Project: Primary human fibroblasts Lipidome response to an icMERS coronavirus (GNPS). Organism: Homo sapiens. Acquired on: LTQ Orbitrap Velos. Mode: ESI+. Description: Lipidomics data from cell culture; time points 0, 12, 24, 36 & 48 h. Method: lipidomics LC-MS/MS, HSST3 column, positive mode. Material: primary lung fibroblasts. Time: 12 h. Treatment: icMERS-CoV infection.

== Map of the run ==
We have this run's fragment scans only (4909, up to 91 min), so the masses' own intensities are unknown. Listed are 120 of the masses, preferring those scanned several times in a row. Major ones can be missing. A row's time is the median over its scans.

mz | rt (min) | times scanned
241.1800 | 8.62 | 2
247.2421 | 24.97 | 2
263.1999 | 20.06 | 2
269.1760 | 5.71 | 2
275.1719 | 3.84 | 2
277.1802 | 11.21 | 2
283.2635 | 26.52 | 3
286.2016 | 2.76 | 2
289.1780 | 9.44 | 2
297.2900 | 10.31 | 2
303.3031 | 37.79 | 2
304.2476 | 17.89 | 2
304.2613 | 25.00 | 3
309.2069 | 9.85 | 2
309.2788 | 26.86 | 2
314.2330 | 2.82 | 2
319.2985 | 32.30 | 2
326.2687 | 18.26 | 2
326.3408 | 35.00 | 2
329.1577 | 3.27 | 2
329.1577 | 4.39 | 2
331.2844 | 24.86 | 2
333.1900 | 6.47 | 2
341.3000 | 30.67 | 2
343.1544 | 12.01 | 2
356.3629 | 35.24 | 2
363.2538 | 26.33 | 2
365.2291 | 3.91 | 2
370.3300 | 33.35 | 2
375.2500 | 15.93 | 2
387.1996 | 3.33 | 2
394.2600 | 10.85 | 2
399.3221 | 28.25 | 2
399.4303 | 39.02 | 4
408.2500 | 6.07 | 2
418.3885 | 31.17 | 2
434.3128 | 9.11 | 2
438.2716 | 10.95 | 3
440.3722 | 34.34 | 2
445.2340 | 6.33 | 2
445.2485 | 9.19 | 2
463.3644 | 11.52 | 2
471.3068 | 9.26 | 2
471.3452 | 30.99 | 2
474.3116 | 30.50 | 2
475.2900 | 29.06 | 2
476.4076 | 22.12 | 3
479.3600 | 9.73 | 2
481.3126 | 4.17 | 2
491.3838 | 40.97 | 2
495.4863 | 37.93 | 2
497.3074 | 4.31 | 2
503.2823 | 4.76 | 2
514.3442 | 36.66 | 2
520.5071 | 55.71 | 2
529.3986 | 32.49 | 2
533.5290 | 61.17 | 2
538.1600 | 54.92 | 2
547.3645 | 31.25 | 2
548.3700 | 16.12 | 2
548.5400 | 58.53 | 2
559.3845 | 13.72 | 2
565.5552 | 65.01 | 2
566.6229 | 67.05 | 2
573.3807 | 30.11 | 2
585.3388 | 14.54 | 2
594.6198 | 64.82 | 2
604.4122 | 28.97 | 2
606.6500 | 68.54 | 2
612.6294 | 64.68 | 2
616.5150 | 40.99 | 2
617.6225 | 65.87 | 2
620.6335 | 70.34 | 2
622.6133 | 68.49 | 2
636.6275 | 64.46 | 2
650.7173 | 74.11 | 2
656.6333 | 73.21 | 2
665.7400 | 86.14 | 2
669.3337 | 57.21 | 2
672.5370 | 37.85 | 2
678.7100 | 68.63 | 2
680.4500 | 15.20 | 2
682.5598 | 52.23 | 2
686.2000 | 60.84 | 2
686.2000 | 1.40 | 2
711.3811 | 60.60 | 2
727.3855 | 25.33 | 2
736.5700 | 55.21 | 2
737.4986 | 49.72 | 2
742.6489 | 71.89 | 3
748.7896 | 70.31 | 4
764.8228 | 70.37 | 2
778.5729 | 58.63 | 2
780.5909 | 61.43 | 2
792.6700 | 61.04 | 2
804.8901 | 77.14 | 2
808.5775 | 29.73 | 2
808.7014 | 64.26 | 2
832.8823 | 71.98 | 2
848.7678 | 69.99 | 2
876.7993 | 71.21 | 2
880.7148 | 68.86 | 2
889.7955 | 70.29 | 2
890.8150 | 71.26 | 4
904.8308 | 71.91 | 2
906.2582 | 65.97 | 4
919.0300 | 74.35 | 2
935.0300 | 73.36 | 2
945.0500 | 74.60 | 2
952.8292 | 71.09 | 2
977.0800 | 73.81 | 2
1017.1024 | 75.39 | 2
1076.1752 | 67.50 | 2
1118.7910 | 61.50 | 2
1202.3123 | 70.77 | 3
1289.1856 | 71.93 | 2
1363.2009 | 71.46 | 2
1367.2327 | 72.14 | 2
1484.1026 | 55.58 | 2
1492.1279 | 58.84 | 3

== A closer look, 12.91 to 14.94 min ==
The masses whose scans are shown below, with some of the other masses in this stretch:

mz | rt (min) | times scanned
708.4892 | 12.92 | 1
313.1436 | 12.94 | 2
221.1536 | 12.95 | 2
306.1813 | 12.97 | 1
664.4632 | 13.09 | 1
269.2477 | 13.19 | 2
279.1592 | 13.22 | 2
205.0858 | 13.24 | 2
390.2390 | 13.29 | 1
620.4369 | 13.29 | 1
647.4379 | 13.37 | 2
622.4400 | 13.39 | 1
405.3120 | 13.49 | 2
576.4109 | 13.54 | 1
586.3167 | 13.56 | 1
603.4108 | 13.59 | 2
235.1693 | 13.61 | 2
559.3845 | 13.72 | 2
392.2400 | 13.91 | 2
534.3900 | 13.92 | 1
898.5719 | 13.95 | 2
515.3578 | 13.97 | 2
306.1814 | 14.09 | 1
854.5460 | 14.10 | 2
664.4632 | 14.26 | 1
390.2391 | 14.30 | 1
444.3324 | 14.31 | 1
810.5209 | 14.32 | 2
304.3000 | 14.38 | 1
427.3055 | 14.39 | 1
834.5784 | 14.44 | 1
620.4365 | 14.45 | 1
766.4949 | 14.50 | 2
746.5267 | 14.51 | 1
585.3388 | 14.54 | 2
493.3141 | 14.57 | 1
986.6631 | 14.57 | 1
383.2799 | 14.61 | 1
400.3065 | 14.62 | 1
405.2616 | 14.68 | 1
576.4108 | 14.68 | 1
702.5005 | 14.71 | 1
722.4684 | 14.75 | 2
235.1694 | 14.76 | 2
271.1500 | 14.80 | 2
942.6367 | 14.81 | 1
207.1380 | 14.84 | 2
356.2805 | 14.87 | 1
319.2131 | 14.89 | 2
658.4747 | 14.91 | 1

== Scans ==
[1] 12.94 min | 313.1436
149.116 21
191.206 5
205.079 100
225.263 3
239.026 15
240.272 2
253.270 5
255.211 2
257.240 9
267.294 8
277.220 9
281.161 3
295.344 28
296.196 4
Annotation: The ion is C19H21O4+. This scan alone may not settle the call. Much of the strong signal is not assigned to this ion.

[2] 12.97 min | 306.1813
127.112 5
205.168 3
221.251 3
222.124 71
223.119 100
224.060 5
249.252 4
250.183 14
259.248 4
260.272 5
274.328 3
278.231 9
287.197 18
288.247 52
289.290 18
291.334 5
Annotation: Tentative composition C16H24N3O3+. This scan alone may not settle the call.

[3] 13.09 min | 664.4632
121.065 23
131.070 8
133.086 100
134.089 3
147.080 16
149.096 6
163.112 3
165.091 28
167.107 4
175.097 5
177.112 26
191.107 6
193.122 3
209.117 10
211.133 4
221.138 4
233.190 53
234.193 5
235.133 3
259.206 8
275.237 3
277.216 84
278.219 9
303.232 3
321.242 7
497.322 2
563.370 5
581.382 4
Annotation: Fragment formulas: 277.216 C18H29O2+, 233.190 C16H25O+, 133.086 C6H13O3+. [M+NH4]+ of C34H62O11; a weak lead is Oxtoxynol-10, CC(C)(C)CC(C)(C)c1ccc(OCCOCCOCCOCCOCCOCCOCCOCCOCCOCCO)cc1 or something close to it. Class: Benzene and substituted derivatives.
Structure candidates for C34H62O11 [M+NH4]+, most likely first: Oxtoxynol-10, CC(C)(C)CC(C)(C)c1ccc(OCCOCCOCCOCCOCCOCCOCCOCCOCCOCCO)cc1 0.32 | CCCCCCCCc1ccc(OCCOCCOCCOCCOCCOCCOCCOCCOCCOCCO)cc1 0.09 | CCCCCC(C)(C)c1ccc(OCCOCCOCCOCCOCCOCCOCCOCCOCCOCCO)cc1 0.03 | other 0.56

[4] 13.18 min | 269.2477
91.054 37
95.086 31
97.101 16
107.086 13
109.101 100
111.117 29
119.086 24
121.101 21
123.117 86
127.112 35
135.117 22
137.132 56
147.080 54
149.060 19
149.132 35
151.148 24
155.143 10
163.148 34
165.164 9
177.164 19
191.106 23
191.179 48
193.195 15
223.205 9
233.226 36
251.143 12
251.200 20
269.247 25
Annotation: Losses from the precursor: 2 H2O to 233.226. Fragment formulas: 233.226 C17H29+, 191.179 C14H23+, 137.132 C10H17+, 123.117 C9H15+, 109.101 C8H13+, 91.054 C7H7+. Tentative composition C17H33O2+.

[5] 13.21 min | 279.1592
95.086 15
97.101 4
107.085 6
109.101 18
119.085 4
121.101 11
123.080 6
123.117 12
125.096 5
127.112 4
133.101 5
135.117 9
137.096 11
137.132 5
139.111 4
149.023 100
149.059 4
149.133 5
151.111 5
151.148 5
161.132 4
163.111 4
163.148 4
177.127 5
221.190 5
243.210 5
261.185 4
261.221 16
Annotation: Assigned ions: 149.023 C8H5O3+, 109.101 C8H13+. C16H23O4+; most likely C16H22O4 as [M+H]+. No structure assigned. Class: Benzene and substituted derivatives.
Structure candidates for C16H22O4 [M+H]+, most likely first: Dibutyl phthalate, CCCCOC(=O)c1ccccc1C(=O)OCCCC 0.20 | Diisobutyl phthalate, CC(C)COC(=O)c1ccccc1C(=O)OCC(C)C 0.11 | MEHP, CCCCC(CC)COC(=O)c1ccccc1C(=O)O 0.06 | Octyl hydrogen phthalate, CCCCCCCCOC(=O)c1ccccc1C(=O)O 0.04 | other 0.59

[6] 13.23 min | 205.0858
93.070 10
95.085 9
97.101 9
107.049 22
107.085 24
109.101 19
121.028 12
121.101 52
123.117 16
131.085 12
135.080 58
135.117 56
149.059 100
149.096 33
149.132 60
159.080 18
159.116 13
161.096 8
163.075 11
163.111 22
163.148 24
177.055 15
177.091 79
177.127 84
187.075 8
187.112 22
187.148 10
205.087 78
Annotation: Losses from the precursor: CO to 177.091, C2H4 to 177.055, CH2O2 to 159.080, C2H2O3 to 131.085. Peaks explained: 177.091 C11H13O2+, 149.059 C9H9O2+, 135.080 C9H11O+. Tentative composition C12H13O3+.
Structure candidates for C12H14O4 [M+H-H2O]+, most likely first: 4-(4-ethoxyphenyl)-4-oxobutanoic acid, CCOc1ccc(C(=O)CCC(=O)O)cc1 0.17 | other 0.83

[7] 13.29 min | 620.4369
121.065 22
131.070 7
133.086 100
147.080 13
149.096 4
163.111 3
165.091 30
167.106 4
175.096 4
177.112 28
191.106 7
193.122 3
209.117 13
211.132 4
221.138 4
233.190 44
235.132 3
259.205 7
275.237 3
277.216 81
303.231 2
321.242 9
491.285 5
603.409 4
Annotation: Assigned product ions: 277.216 C18H29O2+, 233.190 C16H25O+, 177.112 C8H17O4+, 165.091 C10H13O2+, 133.086 C6H13O3+, 121.065 C8H9O+. [M+NH4]+ of C32H58O10; a weak lead is CCCCCCCCc1ccc(OCCOCCOCCOCCOCCOCCOCCOCCOCCO)cc1 or something close to it. Class: Benzene and substituted derivatives.

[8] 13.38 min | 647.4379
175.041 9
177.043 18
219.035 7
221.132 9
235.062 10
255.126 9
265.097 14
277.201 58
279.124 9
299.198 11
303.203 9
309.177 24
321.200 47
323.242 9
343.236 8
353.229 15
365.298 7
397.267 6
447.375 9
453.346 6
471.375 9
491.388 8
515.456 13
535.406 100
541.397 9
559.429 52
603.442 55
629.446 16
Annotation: The ion is C34H63O11+. This scan alone may not settle the call.

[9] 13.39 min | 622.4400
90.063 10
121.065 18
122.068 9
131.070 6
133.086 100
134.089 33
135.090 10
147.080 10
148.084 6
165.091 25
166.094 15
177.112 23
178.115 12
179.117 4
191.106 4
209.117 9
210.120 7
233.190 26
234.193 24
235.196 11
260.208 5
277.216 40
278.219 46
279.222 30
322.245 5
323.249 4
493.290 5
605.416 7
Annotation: C32H62NO10+; most likely C32H58O10 as [M+NH4]+. No structure assigned. The selected precursor is its M+2 isotope peak.

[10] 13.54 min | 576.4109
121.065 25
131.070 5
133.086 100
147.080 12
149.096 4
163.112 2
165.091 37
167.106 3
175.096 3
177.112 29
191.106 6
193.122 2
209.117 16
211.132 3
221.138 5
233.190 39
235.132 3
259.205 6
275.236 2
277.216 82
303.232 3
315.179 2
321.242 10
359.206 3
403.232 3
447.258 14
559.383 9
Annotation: Assigned ions: 277.216 C18H29O2+, 233.190 C16H25O+, 177.112 C8H17O4+, 165.091 C10H13O2+, 133.086 C6H13O3+, 121.065 C8H9O+. [M+NH4]+ of C30H54O9; a weak lead is Anapoe-X-114, CC(C)(C)CC(C)(C)c1ccc(OCCOCCOCCOCCOCCOCCOCCOCCO)cc1 or something close to it. Class: Benzene and substituted derivatives.
Structure candidates for C30H54O9 [M+NH4]+, most likely first: Anapoe-X-114, CC(C)(C)CC(C)(C)c1ccc(OCCOCCOCCOCCOCCOCCOCCOCCO)cc1 0.36 | other 0.64

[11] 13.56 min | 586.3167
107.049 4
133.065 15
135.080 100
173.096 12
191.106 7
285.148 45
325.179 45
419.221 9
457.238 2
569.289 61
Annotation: Losses from the precursor: NH3 to 569.289. Fragments: 569.289 C36H41O6+, 325.179 C21H25O3+, 135.080 C9H11O+. [M+NH4]+ of C36H40O6; a weak lead is CC(C)(c1ccc(O)cc1)c1ccc(OCC(O)COc2ccc(C(C)(C)c3ccc(OCC4CO4)cc3)cc2)cc1 or something close to it. Class: Benzene and substituted derivatives.
Structure candidates for C36H40O6 [M+NH4]+, most likely first: CC(C)(c1ccc(O)cc1)c1ccc(OCC(O)COc2ccc(C(C)(C)c3ccc(OCC4CO4)cc3)cc2)cc1 0.22 | CC1(C)c2ccc(cc2)OCC(O)COc2ccc(cc2)C(C)(C)c2ccc(cc2)OCC(O)COc2ccc1cc2 0.22 | other 0.56

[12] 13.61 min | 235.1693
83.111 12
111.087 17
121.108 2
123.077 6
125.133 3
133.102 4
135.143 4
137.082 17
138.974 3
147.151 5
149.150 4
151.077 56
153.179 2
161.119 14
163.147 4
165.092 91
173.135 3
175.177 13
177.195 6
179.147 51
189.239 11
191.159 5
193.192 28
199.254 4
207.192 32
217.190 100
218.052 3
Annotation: Peaks explained: 165.092 C10H13O2+, 133.102 C10H13+. Tentative composition C15H23O2+. Much of the strong signal is not assigned to this ion.

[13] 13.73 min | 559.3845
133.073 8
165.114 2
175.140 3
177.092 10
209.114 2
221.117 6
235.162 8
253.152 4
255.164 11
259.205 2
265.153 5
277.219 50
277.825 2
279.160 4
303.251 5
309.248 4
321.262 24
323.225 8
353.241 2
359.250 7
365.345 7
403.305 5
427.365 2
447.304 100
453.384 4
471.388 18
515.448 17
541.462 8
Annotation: The ion is C30H55O9+. This scan alone may not settle the call. Much of the strong signal is not assigned to this ion.

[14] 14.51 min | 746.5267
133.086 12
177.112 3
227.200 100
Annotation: Assigned product ions: 227.200 C14H27O2+, 133.086 C6H13O3+. [M+NH4]+ of C36H72O14; a weak lead is CCCCCCCCCCCC(=O)OCCOCCOCCOCCOCCOCCOCCOCCOCCOCCOCCOCCO or something close to it. Class: Fatty Acyls.
Structure candidates for C36H72O14 [M+NH4]+, most likely first: CCCCCCCCCCCC(=O)OCCOCCOCCOCCOCCOCCOCCOCCOCCOCCOCCOCCO 0.40 | other 0.60

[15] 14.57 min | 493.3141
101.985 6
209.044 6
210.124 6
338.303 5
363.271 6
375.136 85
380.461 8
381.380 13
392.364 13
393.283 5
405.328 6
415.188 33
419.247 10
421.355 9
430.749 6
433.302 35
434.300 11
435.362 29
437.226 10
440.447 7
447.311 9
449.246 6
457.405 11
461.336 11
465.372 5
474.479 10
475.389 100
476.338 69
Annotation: The ion is C26H46NaO7+. Another ion of the same compound would help confirm this.

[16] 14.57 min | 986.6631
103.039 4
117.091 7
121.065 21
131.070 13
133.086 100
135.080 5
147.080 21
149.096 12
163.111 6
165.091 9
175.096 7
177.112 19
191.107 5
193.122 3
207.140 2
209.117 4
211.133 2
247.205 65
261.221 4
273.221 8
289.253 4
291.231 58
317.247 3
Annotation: Assigned ions: 291.231 C19H31O2+, 247.205 C17H27O+, 133.086 C6H13O3+, 121.065 C8H9O+. [M+NH4]+ of C49H92O18; a weak lead is CCCCCCCCCc1ccc(OCCOCCOCCOCCOCCOCCOCCOCCOCCOCCOCCOCCOCCOCCOCCOCCOCCO)cc1 or something close to it.
Structure candidates for C49H92O18 [M+NH4]+, most likely first: CCCCCCCCCc1ccc(OCCOCCOCCOCCOCCOCCOCCOCCOCCOCCOCCOCCOCCOCCOCCOCCOCCO)cc1 0.36 | other 0.64

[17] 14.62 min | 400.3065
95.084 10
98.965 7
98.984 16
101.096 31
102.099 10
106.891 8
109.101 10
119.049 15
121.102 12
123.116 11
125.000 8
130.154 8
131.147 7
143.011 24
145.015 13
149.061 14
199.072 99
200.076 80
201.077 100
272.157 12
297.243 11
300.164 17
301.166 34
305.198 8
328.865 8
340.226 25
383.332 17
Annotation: Tentative composition C22H42NO5+. This scan alone may not settle the call. Much of the strong signal is not assigned to this ion.

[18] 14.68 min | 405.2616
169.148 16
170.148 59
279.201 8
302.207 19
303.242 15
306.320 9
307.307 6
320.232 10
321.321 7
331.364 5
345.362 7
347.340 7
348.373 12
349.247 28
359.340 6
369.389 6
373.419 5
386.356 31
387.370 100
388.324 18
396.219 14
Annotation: The ion is C22H38NaO5+. Another ion of the same compound would help confirm this.

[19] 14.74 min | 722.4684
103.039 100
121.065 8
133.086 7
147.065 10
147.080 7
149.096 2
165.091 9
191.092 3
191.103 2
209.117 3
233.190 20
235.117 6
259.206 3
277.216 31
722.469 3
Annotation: Fragment formulas: 277.216 C18H29O2+, 233.190 C16H25O+, 103.039 C4H7O3+. [M+NH4]+ of C36H64O13; a weak lead is CCCCCCCCc1ccc(OCCOCCOCCOCCOCCOCCOCCOCCOCCOCCOCC(=O)O)cc1 or something close to it.

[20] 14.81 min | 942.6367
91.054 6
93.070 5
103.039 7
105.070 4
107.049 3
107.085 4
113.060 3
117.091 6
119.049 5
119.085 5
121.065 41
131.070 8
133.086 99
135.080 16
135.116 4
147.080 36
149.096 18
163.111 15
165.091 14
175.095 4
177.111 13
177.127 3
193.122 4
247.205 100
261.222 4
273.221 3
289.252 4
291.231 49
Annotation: Assigned product ions: 247.205 C17H27O+, 133.086 C6H13O3+. [M+NH4]+ of C47H88O17; a weak lead is CCCCCCCCCc1ccc(OCCOCCOCCOCCOCCOCCOCCOCCOCCOCCOCCOCCOCCOCCOCCOCCO)cc1 or something close to it.
Structure candidates for C47H88O17 [M+NH4]+, most likely first: CCCCCCCCCc1ccc(OCCOCCOCCOCCOCCOCCOCCOCCOCCOCCOCCOCCOCCOCCOCCOCCO)cc1 0.19 | CCCCCC(C)(CC)c1ccc(OCCOCCOCCOCCOCCOCCOCCOCCOCCOCCOCCOCCOCCOCCOCCOCCO)cc1 0.05 | CCCCCCC(C)(C)c1ccc(OCCOCCOCCOCCOCCOCCOCCOCCOCCOCCOCCOCCOCCOCCOCCOCCO)cc1 0.04 | CCCC(C)(CC(C)C)c1ccc(OCCOCCOCCOCCOCCOCCOCCOCCOCCOCCOCCOCCOCCOCCOCCOCCO)cc1 0.03 | other 0.69

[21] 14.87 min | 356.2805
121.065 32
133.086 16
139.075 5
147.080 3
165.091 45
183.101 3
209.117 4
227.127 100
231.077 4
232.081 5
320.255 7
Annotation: Assigned product ions: 227.127 C12H19O4+, 165.091 C10H13O2+, 139.075 C8H11O2+, 121.065 C8H9O+. [M+NH4]+ of C20H34O4; a weak lead is CC(C)(C)CC(C)(C)c1ccc(OCCOCCOCCO)cc1 or something close to it. Class: Benzene and substituted derivatives.
Structure candidates for C20H34O4 [M+NH4]+, most likely first: CC(C)(C)CC(C)(C)c1ccc(OCCOCCOCCO)cc1 0.47 | CCCCCC(C)(C)c1ccc(OCCOCCOCCO)cc1 0.06 | other 0.47

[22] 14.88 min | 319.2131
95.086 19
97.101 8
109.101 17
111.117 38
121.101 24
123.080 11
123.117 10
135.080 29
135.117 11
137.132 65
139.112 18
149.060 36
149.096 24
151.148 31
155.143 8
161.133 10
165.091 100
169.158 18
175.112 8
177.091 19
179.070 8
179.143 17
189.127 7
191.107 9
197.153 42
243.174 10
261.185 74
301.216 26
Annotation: Small ions: 151.148 C11H19+, 137.132 C10H17+, 121.101 C9H13+, 111.117 C8H15+, 95.086 C7H11+.

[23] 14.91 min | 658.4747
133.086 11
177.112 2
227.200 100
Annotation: Fragments: 227.200 C14H27O2+, 133.086 C6H13O3+. [M+NH4]+ of C32H64O12; a weak lead is CCCCCCCCCCCC(=O)OCCOCCOCCOCCOCCOCCOCCOCCOCCOCCO or something close to it.
Structure candidates for C32H64O12 [M+NH4]+, most likely first: CCCCCCCCCCCC(=O)OCCOCCOCCOCCOCCOCCOCCOCCOCCOCCO 0.43 | other 0.57

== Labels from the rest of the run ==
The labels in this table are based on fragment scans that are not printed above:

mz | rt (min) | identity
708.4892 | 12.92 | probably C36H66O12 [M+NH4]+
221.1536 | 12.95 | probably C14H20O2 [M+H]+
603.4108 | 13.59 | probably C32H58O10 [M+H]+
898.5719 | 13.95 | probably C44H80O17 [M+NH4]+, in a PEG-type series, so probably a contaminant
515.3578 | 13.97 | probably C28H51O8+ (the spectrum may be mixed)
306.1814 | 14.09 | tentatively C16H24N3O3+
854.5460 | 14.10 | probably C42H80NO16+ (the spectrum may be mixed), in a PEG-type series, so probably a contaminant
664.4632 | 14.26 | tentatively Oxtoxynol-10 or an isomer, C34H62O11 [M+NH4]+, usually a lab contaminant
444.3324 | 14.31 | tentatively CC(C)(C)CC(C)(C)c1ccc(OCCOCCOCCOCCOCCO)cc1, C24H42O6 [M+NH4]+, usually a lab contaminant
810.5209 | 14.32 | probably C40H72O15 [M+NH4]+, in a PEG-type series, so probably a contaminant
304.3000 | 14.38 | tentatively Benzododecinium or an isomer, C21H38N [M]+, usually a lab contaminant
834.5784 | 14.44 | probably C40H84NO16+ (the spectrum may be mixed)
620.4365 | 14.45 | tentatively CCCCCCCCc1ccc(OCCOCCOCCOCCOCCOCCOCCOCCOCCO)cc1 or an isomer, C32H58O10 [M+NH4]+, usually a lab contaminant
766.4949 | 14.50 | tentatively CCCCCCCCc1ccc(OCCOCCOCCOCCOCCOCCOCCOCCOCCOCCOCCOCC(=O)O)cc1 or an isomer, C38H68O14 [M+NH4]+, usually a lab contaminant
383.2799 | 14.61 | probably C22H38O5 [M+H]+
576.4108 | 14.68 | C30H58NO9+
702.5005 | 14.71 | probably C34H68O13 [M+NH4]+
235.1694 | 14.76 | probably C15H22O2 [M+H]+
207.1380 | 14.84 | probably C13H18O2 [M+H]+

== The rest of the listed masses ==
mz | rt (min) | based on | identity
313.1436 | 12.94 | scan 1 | probably C19H21O4+ (the spectrum may be mixed)
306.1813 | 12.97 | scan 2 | tentatively C16H24N3O3+
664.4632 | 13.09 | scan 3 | tentatively Oxtoxynol-10 or an isomer, C34H62O11 [M+NH4]+, usually a lab contaminant
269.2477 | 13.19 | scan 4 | tentatively C17H33O2+
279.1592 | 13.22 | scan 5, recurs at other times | probably C16H22O4 [M+H]+ (perhaps background, or a peak's tail)
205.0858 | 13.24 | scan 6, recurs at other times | tentatively C12H13O3+ (perhaps background, or a peak's tail)
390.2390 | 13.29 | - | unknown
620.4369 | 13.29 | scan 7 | tentatively CCCCCCCCc1ccc(OCCOCCOCCOCCOCCOCCOCCOCCOCCO)cc1 or an isomer, C32H58O10 [M+NH4]+, usually a lab contaminant
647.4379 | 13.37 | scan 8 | probably C34H63O11+
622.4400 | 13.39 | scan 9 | perhaps an isotope peak of C32H62NO10+
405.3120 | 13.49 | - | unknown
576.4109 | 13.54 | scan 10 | tentatively Anapoe-X-114 or an isomer, C30H54O9 [M+NH4]+, usually a lab contaminant
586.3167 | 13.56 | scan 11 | tentatively CC(C)(c1ccc(O)cc1)c1ccc(OCC(O)COc2ccc(C(C)(C)c3ccc(OCC4CO4)cc3)cc2)cc1 or an isomer, C36H40O6 [M+NH4]+, usually a lab contaminant
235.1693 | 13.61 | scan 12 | tentatively C15H23O2+ (the spectrum may be mixed)
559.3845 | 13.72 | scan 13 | probably C30H55O9+ (the spectrum may be mixed)
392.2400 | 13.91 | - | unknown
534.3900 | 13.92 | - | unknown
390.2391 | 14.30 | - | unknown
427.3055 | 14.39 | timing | probably [M+H]+ of the molecule that gives 444.3324 (tentatively CC(C)(C)CC(C)(C)c1ccc(OCCOCCOCCOCCOCCO)cc1), usually a lab contaminant
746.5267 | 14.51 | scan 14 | tentatively CCCCCCCCCCCC(=O)OCCOCCOCCOCCOCCOCCOCCOCCOCCOCCOCCOCCO or an isomer, C36H72O14 [M+NH4]+, usually a lab contaminant
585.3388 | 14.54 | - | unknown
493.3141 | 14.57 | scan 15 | probably C26H46NaO7+
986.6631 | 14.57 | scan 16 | tentatively CCCCCCCCCc1ccc(OCCOCCOCCOCCOCCOCCOCCOCCOCCOCCOCCOCCOCCOCCOCCOCCOCCO)cc1 or an isomer, C49H92O18 [M+NH4]+, usually a lab contaminant
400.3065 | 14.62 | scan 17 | tentatively C22H42NO5+ (the spectrum may be mixed)
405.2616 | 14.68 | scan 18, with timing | probably [M+Na]+ of the molecule that gives 383.2799 (C22H38O5)
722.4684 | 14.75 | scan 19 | tentatively CCCCCCCCc1ccc(OCCOCCOCCOCCOCCOCCOCCOCCOCCOCCOCC(=O)O)cc1 or an isomer, C36H64O13 [M+NH4]+, usually a lab contaminant
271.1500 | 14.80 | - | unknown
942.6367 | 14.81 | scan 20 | tentatively CCCCCCCCCc1ccc(OCCOCCOCCOCCOCCOCCOCCOCCOCCOCCOCCOCCOCCOCCOCCOCCO)cc1 or an isomer, C47H88O17 [M+NH4]+, usually a lab contaminant
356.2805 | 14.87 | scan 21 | tentatively CC(C)(C)CC(C)(C)c1ccc(OCCOCCOCCO)cc1 or an isomer, C20H34O4 [M+NH4]+, usually a lab contaminant
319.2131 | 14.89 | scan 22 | unknown
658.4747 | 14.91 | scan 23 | tentatively CCCCCCCCCCCC(=O)OCCOCCOCCOCCOCCOCCOCCOCCOCCOCCO or an isomer, C32H64O12 [M+NH4]+, usually a lab contaminant

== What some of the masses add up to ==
- At 14.31 min, 2 masses probably come from one molecule, tentatively CC(C)(C)CC(C)(C)c1ccc(OCCOCCOCCOCCOCCO)cc1 (C24H42O6), usually a lab contaminant: 444.3324 [M+NH4]+ and 427.3055 [M+H]+.
- At 14.61 min, 2 masses probably come from one molecule, C22H38O5: 383.2799 [M+H]+ and 405.2616 [M+Na]+.